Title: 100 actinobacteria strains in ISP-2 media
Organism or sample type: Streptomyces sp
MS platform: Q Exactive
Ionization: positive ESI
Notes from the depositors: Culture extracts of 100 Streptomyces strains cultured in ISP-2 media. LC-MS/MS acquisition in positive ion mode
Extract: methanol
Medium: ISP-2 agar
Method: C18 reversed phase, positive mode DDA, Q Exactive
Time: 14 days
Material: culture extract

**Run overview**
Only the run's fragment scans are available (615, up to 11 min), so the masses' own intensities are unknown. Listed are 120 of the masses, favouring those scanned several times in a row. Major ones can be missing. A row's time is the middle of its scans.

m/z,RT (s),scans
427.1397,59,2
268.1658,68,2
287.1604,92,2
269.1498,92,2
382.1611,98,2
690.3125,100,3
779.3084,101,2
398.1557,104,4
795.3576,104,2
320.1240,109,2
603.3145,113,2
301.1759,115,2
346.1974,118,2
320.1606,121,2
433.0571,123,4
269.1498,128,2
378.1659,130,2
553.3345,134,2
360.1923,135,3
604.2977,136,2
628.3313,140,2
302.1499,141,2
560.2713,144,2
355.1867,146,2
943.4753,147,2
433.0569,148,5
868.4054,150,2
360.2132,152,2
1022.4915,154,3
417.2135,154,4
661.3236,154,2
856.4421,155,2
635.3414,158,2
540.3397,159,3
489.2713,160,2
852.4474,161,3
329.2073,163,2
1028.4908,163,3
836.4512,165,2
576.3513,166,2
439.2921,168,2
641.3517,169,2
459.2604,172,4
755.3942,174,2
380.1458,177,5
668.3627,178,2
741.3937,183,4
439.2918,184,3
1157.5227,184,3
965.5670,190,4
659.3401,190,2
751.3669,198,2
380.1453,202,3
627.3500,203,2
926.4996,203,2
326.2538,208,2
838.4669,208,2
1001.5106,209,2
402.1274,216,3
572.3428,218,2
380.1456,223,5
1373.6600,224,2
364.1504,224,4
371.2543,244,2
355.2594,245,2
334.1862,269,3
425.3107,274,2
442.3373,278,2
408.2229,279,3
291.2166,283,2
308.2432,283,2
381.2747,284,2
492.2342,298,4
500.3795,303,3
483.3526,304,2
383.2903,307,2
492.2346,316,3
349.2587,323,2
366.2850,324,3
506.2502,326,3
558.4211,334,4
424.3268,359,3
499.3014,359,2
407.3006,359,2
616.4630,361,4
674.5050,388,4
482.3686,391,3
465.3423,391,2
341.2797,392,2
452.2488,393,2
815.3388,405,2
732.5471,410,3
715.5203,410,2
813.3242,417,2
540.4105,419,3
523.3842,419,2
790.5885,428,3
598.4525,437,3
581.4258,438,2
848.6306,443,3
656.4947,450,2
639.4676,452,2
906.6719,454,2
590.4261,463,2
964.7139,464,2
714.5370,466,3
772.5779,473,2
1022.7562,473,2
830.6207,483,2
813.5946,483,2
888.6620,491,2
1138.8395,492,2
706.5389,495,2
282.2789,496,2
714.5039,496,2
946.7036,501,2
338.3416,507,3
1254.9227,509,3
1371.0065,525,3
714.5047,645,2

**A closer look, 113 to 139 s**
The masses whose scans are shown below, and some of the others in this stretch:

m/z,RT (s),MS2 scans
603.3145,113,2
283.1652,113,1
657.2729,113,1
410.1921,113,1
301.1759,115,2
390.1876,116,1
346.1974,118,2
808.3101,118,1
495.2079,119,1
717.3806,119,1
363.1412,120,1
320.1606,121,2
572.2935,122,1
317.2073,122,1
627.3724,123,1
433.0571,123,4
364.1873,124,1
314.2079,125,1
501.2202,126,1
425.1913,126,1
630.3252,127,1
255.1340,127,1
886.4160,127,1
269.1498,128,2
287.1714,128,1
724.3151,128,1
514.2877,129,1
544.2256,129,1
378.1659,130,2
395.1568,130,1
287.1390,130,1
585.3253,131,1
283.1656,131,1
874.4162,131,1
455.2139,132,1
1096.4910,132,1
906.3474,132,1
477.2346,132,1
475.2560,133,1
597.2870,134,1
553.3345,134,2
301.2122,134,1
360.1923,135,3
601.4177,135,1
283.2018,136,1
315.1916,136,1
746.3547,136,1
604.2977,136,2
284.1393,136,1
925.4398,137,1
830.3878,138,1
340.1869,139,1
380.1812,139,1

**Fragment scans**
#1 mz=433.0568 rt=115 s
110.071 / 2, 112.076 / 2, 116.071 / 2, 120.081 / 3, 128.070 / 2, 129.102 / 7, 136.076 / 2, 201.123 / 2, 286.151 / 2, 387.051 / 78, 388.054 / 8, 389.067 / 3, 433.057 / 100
Losses from the precursor: CH2O2 to 387.051. By mass alone: 129.102 C6H13N2O+. Formula: undetermined. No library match.

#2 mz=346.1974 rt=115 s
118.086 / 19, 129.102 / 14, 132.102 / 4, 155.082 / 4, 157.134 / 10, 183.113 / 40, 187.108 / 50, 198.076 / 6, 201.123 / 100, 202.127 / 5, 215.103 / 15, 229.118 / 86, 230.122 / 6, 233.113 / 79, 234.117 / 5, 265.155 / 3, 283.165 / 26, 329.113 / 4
C15H28N3O6+; most likely C15H27N3O6 as [M+H]+. No structure assigned. Estimated probability 0.99.
Fragment ions: 283.165 C14H23N2O4+ (loss of CH5NO2) | 233.113 C9H17N2O5+ (loss of C6H11NO) | 229.118 C10H17N2O4+ (loss of C5H11NO2) | 215.103 C9H15N2O4+ (loss of C6H13NO2) | 201.123 C9H17N2O3+ (loss of C6H11NO3) | 198.076 C9H12NO4+ (loss of C6H16N2O2) | 187.108 C8H15N2O3+ (loss of C7H13NO3) | 183.113 C9H15N2O2+ (loss of C6H13NO4) | 157.134 C8H17N2O+ (loss of C7H11NO5) | 155.082 C7H11N2O2+ (loss of C8H17NO4) | 132.102 C6H14NO2+ | 129.102 C6H13N2O+ | 118.086 C5H12NO2+

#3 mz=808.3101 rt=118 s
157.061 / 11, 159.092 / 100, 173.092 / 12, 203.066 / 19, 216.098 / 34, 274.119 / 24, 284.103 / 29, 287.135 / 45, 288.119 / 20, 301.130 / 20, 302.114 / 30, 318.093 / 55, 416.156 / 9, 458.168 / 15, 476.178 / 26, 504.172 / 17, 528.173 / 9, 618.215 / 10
By mass alone: 173.092 C7H13N2O3+, 159.092 C10H11N2+, 157.061 C6H9N2O3+. Formula: undetermined. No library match.

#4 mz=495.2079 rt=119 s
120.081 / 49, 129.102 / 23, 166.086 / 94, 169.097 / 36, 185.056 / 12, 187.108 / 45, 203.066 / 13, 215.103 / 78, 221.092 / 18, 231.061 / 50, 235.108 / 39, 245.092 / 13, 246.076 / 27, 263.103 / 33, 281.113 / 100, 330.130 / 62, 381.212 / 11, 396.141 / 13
C22H31N4O9+; most likely C22H30N4O9 as [M+H]+. No structure assigned. Estimated probability 1.00. Class: Polypeptides.
Fragment ions: 396.141 C17H22N3O8+ (loss of C5H9NO) | 381.212 C18H29N4O5+ (loss of C4H2O4) | 330.130 C13H20N3O7+ (loss of C9H11NO2) | 281.113 C13H17N2O5+ | 263.103 C13H15N2O4+ | 246.076 C13H12NO4+ | 245.092 C13H13N2O3+ | 235.108 C12H15N2O3+ | 231.061 C8H11N2O6+ | 221.092 C11H13N2O3+ | 215.103 C9H15N2O4+ | 203.066 C7H11N2O5+ | 187.108 C8H15N2O3+ | 185.056 C7H9N2O4+ | 169.097 C8H13N2O2+ | 166.086 C9H12NO2+ | 129.102 C6H13N2O+ | 120.081 C8H10N+
Structure candidates for C22H30N4O9 [M+H]+, most likely first: CC(C)C(N)C(=O)NC(CC(=O)O)C(=O)NC(CC(=O)O)C(=O)NC(Cc1ccccc1)C(=O)O (in silico) 0.16 | none of these 0.84

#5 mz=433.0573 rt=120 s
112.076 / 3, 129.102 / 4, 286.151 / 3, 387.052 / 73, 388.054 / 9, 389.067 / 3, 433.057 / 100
Losses from the precursor: CH2O2 to 387.052. By mass alone: 129.102 C6H13N2O+. Formula: undetermined. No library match.

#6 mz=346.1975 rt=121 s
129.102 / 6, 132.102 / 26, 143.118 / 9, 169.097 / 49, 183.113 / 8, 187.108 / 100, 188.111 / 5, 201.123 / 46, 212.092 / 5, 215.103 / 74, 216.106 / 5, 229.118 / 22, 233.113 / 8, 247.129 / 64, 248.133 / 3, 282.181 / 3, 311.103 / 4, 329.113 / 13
Tentatively Ile-Asp-Val, CCC(C)C(N)C(=O)NC(CC(=O)O)C(=O)NC(C(=O)O)C(C)C or a related isomer (C15H27N3O6, [M+H]+). Estimated probability 0.50. Class: Polypeptides.
Fragment ions: 247.129 C10H19N2O5+ (loss of C5H9NO) | 233.113 C9H17N2O5+ (loss of C6H11NO) | 229.118 C10H17N2O4+ (loss of C5H11NO2) | 215.103 C9H15N2O4+ (loss of C6H13NO2) | 212.092 C10H14NO4+ (loss of C5H14N2O2) | 201.123 C9H17N2O3+ (loss of C6H11NO3) | 187.108 C8H15N2O3+ (loss of C7H13NO3) | 183.113 C9H15N2O2+ (loss of C6H13NO4) | 169.097 C8H13N2O2+ (loss of C7H15NO4) | 143.118 C7H15N2O+ | 132.102 C6H14NO2+ | 129.102 C6H13N2O+

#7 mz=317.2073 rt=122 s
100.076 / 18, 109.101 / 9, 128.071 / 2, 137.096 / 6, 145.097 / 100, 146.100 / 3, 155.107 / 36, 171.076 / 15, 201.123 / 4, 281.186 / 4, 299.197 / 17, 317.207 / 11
C15H29N2O5+; most likely C15H28N2O5 as [M+H]+. No structure assigned. Estimated probability 0.85. Class: Carboxylic acids and derivatives.
Fragment ions: 317.207 C15H29N2O5+ precursor | 299.197 C15H27N2O4+ (loss of H2O) | 201.123 C9H17N2O3+ (loss of C6H12O2) | 171.076 C7H11N2O3+ (loss of C8H18O2) | 155.107 C9H15O2+ (loss of C6H14N2O3) | 145.097 C6H13N2O2+ (loss of C9H16O3) | 137.096 C9H13O+ (loss of C6H16N2O4) | 109.101 C8H13+ | 100.076 C5H10NO+

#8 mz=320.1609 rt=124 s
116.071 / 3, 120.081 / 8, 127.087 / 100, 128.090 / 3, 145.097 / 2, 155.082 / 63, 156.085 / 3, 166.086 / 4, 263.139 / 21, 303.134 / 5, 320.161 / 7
Likely Gly-Pro-Phe, NCC(=O)N1CCCC1C(=O)NC(Cc1ccccc1)C(=O)O or a close isomer (C16H21N3O4, [M+H]+). Estimated probability 0.74. Class: Polypeptides.
Fragment ions: 320.161 C16H22N3O4+ precursor | 303.134 C16H19N2O4+ (loss of NH3) | 263.139 C14H19N2O3+ (loss of C2H3NO) | 166.086 C9H12NO2+ (loss of C7H10N2O2) | 155.082 C7H11N2O2+ (loss of C9H11NO2) | 127.087 C6H11N2O+ (loss of C10H11NO3) | 120.081 C8H10N+

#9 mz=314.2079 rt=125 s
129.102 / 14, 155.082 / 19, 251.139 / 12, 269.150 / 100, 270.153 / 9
Best ion formula, uncertain: C15H28N3O4+. Another ion of the same compound would help confirm this. Estimated probability 0.62.
Fragment ions: 269.150 C13H21N2O4+ (loss of C2H7N) | 251.139 C13H19N2O3+ | 155.082 C7H11N2O2+ (loss of C8H17NO2) | 129.102 C6H13N2O+ (loss of C9H15NO3)

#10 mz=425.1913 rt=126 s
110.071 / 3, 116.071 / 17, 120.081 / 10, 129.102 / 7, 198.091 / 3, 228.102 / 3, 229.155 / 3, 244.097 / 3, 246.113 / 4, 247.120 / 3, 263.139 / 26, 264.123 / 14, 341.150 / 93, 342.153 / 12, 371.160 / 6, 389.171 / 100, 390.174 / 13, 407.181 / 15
C20H29N2O8+; most likely C20H28N2O8 as [M+H]+. No structure assigned. Estimated probability 0.98. Class: Carboxylic acids and derivatives.
Fragment ions: 407.181 C20H27N2O7+ (loss of H2O) | 389.171 C20H25N2O6+ (loss of 2 H2O) | 371.160 C20H23N2O5+ (loss of 3 H2O) | 341.150 C19H21N2O4+ | 264.123 C14H18NO4+ (loss of C6H11NO4) | 263.139 C14H19N2O3+ (loss of C6H10O5) | 129.102 C6H13N2O+ | 120.081 C8H10N+ | 116.071 C5H10NO2+
Structure candidates for C20H28N2O8 [M+H]+, most likely first: O=C(CNC(Cc1ccccc1)C(=O)N1CCCC1C(=O)O)C(O)C(O)C(O)CO (in silico) 0.16 | O=C(O)C1CCCN1C(=O)C(Cc1ccccc1)NCC1(O)OC(CO)C(O)C1O (in silico) 0.03 | none of these 0.81

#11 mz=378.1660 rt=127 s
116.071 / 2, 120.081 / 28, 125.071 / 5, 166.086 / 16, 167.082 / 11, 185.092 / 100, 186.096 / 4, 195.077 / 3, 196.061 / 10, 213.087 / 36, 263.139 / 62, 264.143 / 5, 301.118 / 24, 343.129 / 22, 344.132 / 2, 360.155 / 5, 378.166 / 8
Tentatively Asp-Pro-Phe, NC(CC(=O)O)C(=O)N1CCCC1C(=O)NC(Cc1ccccc1)C(=O)O or a related isomer (C18H23N3O6, [M+H]+). Estimated probability 0.54. Class: Polypeptides.
Fragment ions: 378.166 C18H24N3O6+ precursor | 360.155 C18H22N3O5+ (loss of H2O) | 343.129 C18H19N2O5+ (loss of H2O + NH3) | 301.118 C16H17N2O4+ (loss of C2H7NO2) | 263.139 C14H19N2O3+ (loss of C4H5NO3) | 213.087 C9H13N2O4+ (loss of C9H11NO2) | 196.061 C9H10NO4+ (loss of C9H14N2O2) | 185.092 C8H13N2O3+ (loss of C10H11NO3) | 167.082 C8H11N2O2+ | 166.086 C9H12NO2+ | 125.071 C6H9N2O+ | 120.081 C8H10N+

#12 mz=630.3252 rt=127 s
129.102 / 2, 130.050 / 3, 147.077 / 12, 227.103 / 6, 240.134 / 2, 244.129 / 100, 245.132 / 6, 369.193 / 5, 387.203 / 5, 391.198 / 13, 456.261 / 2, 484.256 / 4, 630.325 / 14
C30H44N7O8+; most likely C30H43N7O8 as [M+H]+. No structure assigned. Estimated probability 0.94. Class: Polypeptides.
Fragment ions: 630.325 C30H44N7O8+ precursor | 391.198 C19H27N4O5+ | 147.077 C5H11N2O3+
Structure candidates for C30H43N7O8 [M+H]+, most likely first: NCCCCC(NC(=O)C1CCC(=O)N1)C(=O)NC(Cc1ccccc1)C(=O)N1CCCC1C(=O)NC(CCC(N)=O)C(=O)O (in silico) 0.23 | none of these 0.77

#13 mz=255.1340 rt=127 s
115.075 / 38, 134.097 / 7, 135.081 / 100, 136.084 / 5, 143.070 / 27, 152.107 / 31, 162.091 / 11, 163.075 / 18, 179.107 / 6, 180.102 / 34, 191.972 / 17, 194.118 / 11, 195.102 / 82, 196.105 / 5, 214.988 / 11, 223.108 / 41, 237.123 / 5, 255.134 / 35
Best ion formula, uncertain: C12H19N2O4+. Estimated probability 0.66.
Fragment ions: 255.134 C12H19N2O4+ precursor | 237.123 C12H17N2O3+ (loss of H2O) | 223.108 C11H15N2O3+ (loss of CH4O) | 195.102 C11H15O3+ (loss of CH4N2O) | 194.118 C11H16NO2+ (loss of CH3NO2) | 180.102 C10H14NO2+ (loss of C2H5NO2) | 179.107 C11H15O2+ (loss of CH4N2O2) | 163.075 C10H11O2+ (loss of C2H8N2O2) | 162.091 C10H12NO+ (loss of C2H7NO3) | 152.107 C9H14NO+ (loss of C3H5NO3) | 143.070 C7H11O3+ (loss of C5H8N2O) | 135.081 C9H11O+ (loss of C3H8N2O3) | 134.097 C9H12N+ (loss of C3H7NO4) | 115.075 C6H11O2+ (loss of C6H8N2O2)

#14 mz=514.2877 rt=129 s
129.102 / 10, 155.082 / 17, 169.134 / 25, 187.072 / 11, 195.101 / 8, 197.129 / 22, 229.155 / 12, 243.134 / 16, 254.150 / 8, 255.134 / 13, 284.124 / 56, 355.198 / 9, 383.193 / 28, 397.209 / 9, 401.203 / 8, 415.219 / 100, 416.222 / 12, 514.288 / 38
C23H40N5O8+; most likely C23H39N5O8 as [M+H]+. No structure assigned. Estimated probability 0.94.
Fragment ions: 514.288 C23H40N5O8+ precursor | 415.219 C18H31N4O7+ (loss of C5H9NO) | 401.203 C17H29N4O7+ (loss of C6H11NO) | 397.209 C18H29N4O6+ (loss of C5H11NO2) | 383.193 C17H27N4O6+ (loss of C6H13NO2) | 355.198 C16H27N4O5+ (loss of C7H13NO3) | 284.124 C12H18N3O5+ | 255.134 C12H19N2O4+ | 254.150 C12H20N3O3+ | 243.134 C11H19N2O4+ | 229.155 C11H21N2O3+ | 197.129 C10H17N2O2+ | 195.101 C11H15O3+ | 187.072 C7H11N2O4+ | 169.134 C9H17N2O+ | 155.082 C7H11N2O2+ | 129.102 C6H13N2O+

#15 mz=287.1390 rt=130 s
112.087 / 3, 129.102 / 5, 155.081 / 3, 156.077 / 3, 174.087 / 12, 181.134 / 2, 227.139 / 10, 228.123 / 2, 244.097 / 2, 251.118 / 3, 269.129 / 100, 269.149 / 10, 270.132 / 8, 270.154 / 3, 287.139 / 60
Best ion formula, uncertain: C16H19N2O3+. Estimated probability 0.69.
Fragment ions: 287.139 C16H19N2O3+ precursor | 269.129 C16H17N2O2+ (loss of H2O) | 129.102 C6H13N2O+ (loss of C10H6O2)
Structure candidates for C16H18N2O3 [M+H]+, most likely first: OCC(O)C(O)CCc1nccc2c1[nH]c1ccccc12 (in silico) 0.12 | Epiisopiloturine, Cn1cnc(CC2COC(=O)C2C(O)c2ccccc2)c1 0.05 | Pilosine, Cn1cncc1CC1COC(=O)C1C(O)c1ccccc1 0.04 | none of these 0.79

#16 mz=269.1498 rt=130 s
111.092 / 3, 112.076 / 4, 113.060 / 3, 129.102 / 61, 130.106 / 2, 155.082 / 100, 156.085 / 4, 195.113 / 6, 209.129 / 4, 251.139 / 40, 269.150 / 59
Best ion formula, uncertain: C13H21N2O4+. Estimated probability 0.64.
Fragment ions: 269.150 C13H21N2O4+ precursor | 251.139 C13H19N2O3+ (loss of H2O) | 195.113 C10H15N2O2+ (loss of C3H6O2) | 155.082 C7H11N2O2+ (loss of C6H10O2) | 129.102 C6H13N2O+ (loss of C7H8O3)

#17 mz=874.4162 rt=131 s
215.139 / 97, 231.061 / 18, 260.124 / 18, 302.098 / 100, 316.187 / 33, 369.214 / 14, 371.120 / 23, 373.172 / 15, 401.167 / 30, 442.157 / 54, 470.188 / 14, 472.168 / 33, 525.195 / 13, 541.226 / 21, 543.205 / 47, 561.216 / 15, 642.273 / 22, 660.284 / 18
C36H60N9O16+; most likely C18H28N4O8 as [2M+NH4]+. No structure assigned. Another ion of the same compound would help confirm this. Estimated probability 0.79.
Fragment ions: 215.139 C10H19N2O3+

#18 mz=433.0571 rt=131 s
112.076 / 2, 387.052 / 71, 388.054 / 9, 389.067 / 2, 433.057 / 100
Losses from the precursor: CH2O2 to 387.052. Tentative formulas, best first: C20H19BrFN2O3+ 0.23. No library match.

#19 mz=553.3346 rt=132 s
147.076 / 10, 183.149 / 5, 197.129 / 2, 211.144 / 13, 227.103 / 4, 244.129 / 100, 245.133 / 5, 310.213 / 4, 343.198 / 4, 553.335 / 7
Tentatively CC(C)CC(N)C(=O)N1CCCC1C(=O)NC(C(=O)N1CCCC1C(=O)NC(CCC(N)=O)C(=O)O)C(C)C or a related isomer (C26H44N6O7, [M+H]+). Estimated probability 0.54.
Fragment ions: 553.335 C26H45N6O7+ precursor | 343.198 C15H27N4O5+ | 244.129 C10H18N3O4+ | 211.144 C11H19N2O2+ | 183.149 C10H19N2O+ | 147.076 C5H11N2O3+

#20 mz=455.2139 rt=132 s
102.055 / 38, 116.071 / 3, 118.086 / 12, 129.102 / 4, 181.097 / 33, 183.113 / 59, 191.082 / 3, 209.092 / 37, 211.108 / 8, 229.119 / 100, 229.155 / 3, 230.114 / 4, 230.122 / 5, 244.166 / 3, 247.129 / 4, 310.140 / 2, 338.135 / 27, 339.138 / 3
Composition C20H31N4O8+; not identified further. Estimated probability 0.93.
Fragment ions: 338.135 C15H20N3O6+ (loss of C5H11NO2) | 229.119 C10H17N2O4+ | 211.108 C10H15N2O3+ | 209.092 C10H13N2O3+ | 183.113 C9H15N2O2+ | 181.097 C9H13N2O2+ | 118.086 C5H12NO2+ | 102.055 C4H8NO2+

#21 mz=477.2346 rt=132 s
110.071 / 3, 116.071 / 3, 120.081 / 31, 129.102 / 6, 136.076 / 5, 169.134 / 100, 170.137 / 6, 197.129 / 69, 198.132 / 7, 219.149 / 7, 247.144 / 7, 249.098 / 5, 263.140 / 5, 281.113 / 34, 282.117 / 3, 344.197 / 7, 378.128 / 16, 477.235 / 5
C23H33N4O7+; most likely C23H32N4O7 as [M+H]+. No structure assigned. Estimated probability 0.99. Class: Polypeptides.
Fragment ions: 477.235 C23H33N4O7+ precursor | 378.128 C17H20N3O7+ (loss of C6H13N) | 344.197 C19H26N3O3+ (loss of C4H7NO4) | 281.113 C13H17N2O5+ (loss of C10H16N2O2) | 263.140 C14H19N2O3+ | 247.144 C14H19N2O2+ | 219.149 C13H19N2O+ | 197.129 C10H17N2O2+ | 169.134 C9H17N2O+ | 136.076 C8H10NO+ | 129.102 C6H13N2O+ | 120.081 C8H10N+
Structure candidates for C23H32N4O7 [M+H]+, most likely first: CC(C)C(NC(=O)C1CCCN1)C(=O)NC(Cc1ccccc1)C(=O)NC(CC(=O)O)C(=O)O (in silico) 0.17 | none of these 0.83

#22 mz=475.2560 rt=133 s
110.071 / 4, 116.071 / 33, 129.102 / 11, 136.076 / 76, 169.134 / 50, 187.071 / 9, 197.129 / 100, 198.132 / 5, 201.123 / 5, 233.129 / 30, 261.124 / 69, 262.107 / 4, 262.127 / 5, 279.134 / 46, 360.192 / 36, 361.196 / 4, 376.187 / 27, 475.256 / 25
C24H35N4O6+; most likely C24H34N4O6 as [M+H]+. No structure assigned. Estimated probability 0.98. Class: Polypeptides.
Fragment ions: 475.256 C24H35N4O6+ precursor | 376.187 C19H26N3O5+ (loss of C5H9NO) | 360.192 C19H26N3O4+ (loss of C5H9NO2) | 279.134 C14H19N2O4+ (loss of C10H16N2O2) | 262.107 C14H16NO4+ | 261.124 C14H17N2O3+ | 233.129 C13H17N2O2+ | 201.123 C9H17N2O3+ | 197.129 C10H17N2O2+ | 187.071 C7H11N2O4+ | 169.134 C9H17N2O+ | 136.076 C8H10NO+ | 129.102 C6H13N2O+ | 116.071 C5H10NO2+
Structure candidates for C24H34N4O6 [M+H]+, most likely first: CC(C)C(N)C(=O)N1CCCC1C(=O)NC(Cc1ccc(O)cc1)C(=O)N1CCCC1C(=O)O (in silico) 0.23 | none of these 0.77

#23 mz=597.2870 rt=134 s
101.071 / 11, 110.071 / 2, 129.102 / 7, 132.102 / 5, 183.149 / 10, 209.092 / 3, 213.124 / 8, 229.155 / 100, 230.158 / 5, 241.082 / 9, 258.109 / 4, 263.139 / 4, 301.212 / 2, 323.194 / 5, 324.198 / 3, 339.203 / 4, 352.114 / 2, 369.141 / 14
C26H41N6O10+; most likely C26H40N6O10 as [M+H]+. No structure assigned. Estimated probability 0.93.
Fragment ions: 369.141 C15H21N4O7+ | 263.139 C14H19N2O3+ | 229.155 C11H21N2O3+ | 213.124 C10H17N2O3+ | 183.149 C10H19N2O+ | 132.102 C6H14NO2+ | 129.102 C6H13N2O+ | 101.071 C4H9N2O+

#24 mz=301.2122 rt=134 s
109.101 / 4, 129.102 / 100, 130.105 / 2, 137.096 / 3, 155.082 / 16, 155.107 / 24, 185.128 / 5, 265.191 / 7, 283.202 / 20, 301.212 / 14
Composition C15H29N2O4+; not identified further. Estimated probability 0.96. Class: Carboxylic acids and derivatives.
Fragment ions: 301.212 C15H29N2O4+ precursor | 283.202 C15H27N2O3+ (loss of H2O) | 265.191 C15H25N2O2+ (loss of 2 H2O) | 185.128 C9H17N2O2+ (loss of C6H12O2) | 155.107 C9H15O2+ (loss of C6H14N2O2) | 155.082 C7H11N2O2+ (loss of C8H18O2) | 129.102 C6H13N2O+ (loss of C9H16O3) | 109.101 C8H13+ (loss of C7H16N2O4)

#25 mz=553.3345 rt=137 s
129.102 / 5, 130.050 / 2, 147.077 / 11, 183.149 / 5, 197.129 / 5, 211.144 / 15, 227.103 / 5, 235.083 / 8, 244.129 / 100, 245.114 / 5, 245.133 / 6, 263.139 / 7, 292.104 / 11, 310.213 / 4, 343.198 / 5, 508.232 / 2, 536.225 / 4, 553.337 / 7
Tentatively CC(C)CC(N)C(=O)N1CCCC1C(=O)NC(C(=O)N1CCCC1C(=O)NC(CCC(N)=O)C(=O)O)C(C)C or a related isomer (C26H44N6O7, [M+H]+). Estimated probability 0.50.
Fragment ions: 553.337 C26H45N6O7+ precursor | 343.198 C15H27N4O5+ | 310.213 C16H28N3O3+ | 292.104 C12H14N5O4+ | 263.139 C14H19N2O3+ | 244.129 C10H18N3O4+ | 235.083 C10H11N4O3+ | 227.103 C10H15N2O4+ | 211.144 C11H19N2O2+ | 197.129 C10H17N2O2+ | 183.149 C10H19N2O+ | 147.077 C5H11N2O3+ | 129.102 C6H13N2O+

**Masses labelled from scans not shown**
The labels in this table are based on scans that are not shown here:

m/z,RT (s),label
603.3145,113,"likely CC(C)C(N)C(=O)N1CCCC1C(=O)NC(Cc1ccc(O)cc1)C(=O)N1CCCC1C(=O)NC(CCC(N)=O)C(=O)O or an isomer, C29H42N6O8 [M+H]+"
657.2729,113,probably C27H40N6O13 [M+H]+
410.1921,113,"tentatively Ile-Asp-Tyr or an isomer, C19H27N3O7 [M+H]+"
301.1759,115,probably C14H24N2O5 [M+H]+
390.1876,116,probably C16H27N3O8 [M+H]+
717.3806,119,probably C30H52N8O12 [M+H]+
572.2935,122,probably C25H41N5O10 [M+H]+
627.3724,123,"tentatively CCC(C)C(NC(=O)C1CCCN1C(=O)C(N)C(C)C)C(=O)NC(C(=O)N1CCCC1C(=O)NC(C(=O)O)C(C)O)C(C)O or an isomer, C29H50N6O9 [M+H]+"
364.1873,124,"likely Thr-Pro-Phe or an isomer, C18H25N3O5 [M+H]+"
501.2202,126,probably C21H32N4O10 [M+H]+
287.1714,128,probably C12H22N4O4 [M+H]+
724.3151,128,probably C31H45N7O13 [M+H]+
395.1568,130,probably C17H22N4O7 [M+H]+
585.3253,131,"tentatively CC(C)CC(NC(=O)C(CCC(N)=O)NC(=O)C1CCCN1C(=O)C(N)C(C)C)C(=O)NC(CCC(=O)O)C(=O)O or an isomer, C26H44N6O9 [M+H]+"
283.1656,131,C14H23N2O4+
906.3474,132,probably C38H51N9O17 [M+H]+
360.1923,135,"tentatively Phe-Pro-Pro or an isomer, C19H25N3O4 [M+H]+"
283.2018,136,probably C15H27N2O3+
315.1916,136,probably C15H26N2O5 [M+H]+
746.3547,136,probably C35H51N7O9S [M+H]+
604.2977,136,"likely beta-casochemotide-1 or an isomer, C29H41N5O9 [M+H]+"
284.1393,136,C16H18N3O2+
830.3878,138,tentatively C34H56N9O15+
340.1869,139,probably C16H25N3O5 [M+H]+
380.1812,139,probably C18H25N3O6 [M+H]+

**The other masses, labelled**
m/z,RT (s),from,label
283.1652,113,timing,probably [M+H-H2O]+ of the molecule that gives 301.1759 (C14H24N2O5)
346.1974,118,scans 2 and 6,"tentatively Ile-Asp-Val or an isomer, C15H27N3O6 [M+H]+"
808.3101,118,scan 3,unknown
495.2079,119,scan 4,probably C22H30N4O9 [M+H]+
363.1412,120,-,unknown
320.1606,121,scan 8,"likely Gly-Pro-Phe or an isomer, C16H21N3O4 [M+H]+"
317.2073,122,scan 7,probably C15H28N2O5 [M+H]+
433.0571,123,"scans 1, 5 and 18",unknown
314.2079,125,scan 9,tentatively C15H28N3O4+
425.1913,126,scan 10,probably C20H28N2O8 [M+H]+
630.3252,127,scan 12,probably C30H43N7O8 [M+H]+
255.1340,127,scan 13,tentatively C12H19N2O4+
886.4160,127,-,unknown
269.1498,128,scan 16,tentatively C13H21N2O4+
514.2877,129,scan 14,probably C23H39N5O8 [M+H]+
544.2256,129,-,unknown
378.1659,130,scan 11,"tentatively Asp-Pro-Phe or an isomer, C18H23N3O6 [M+H]+"
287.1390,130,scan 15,tentatively C16H19N2O3+
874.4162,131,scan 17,probably C18H28N4O8 [2M+NH4]+
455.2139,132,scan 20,C20H31N4O8+
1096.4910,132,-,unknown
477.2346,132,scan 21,probably C23H32N4O7 [M+H]+
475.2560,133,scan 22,probably C24H34N4O6 [M+H]+
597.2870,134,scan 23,probably C26H40N6O10 [M+H]+
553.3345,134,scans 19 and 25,"tentatively CC(C)CC(N)C(=O)N1CCCC1C(=O)NC(C(=O)N1CCCC1C(=O)NC(CCC(N)=O)C(=O)O)C(C)C or an isomer, C26H44N6O7 [M+H]+"
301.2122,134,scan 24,C15H29N2O4+
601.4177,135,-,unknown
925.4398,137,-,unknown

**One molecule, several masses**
- At 115 s, 2 masses probably come from one molecule, C14H24N2O5: 301.1759 [M+H]+ and 283.1652 [M+H-H2O]+.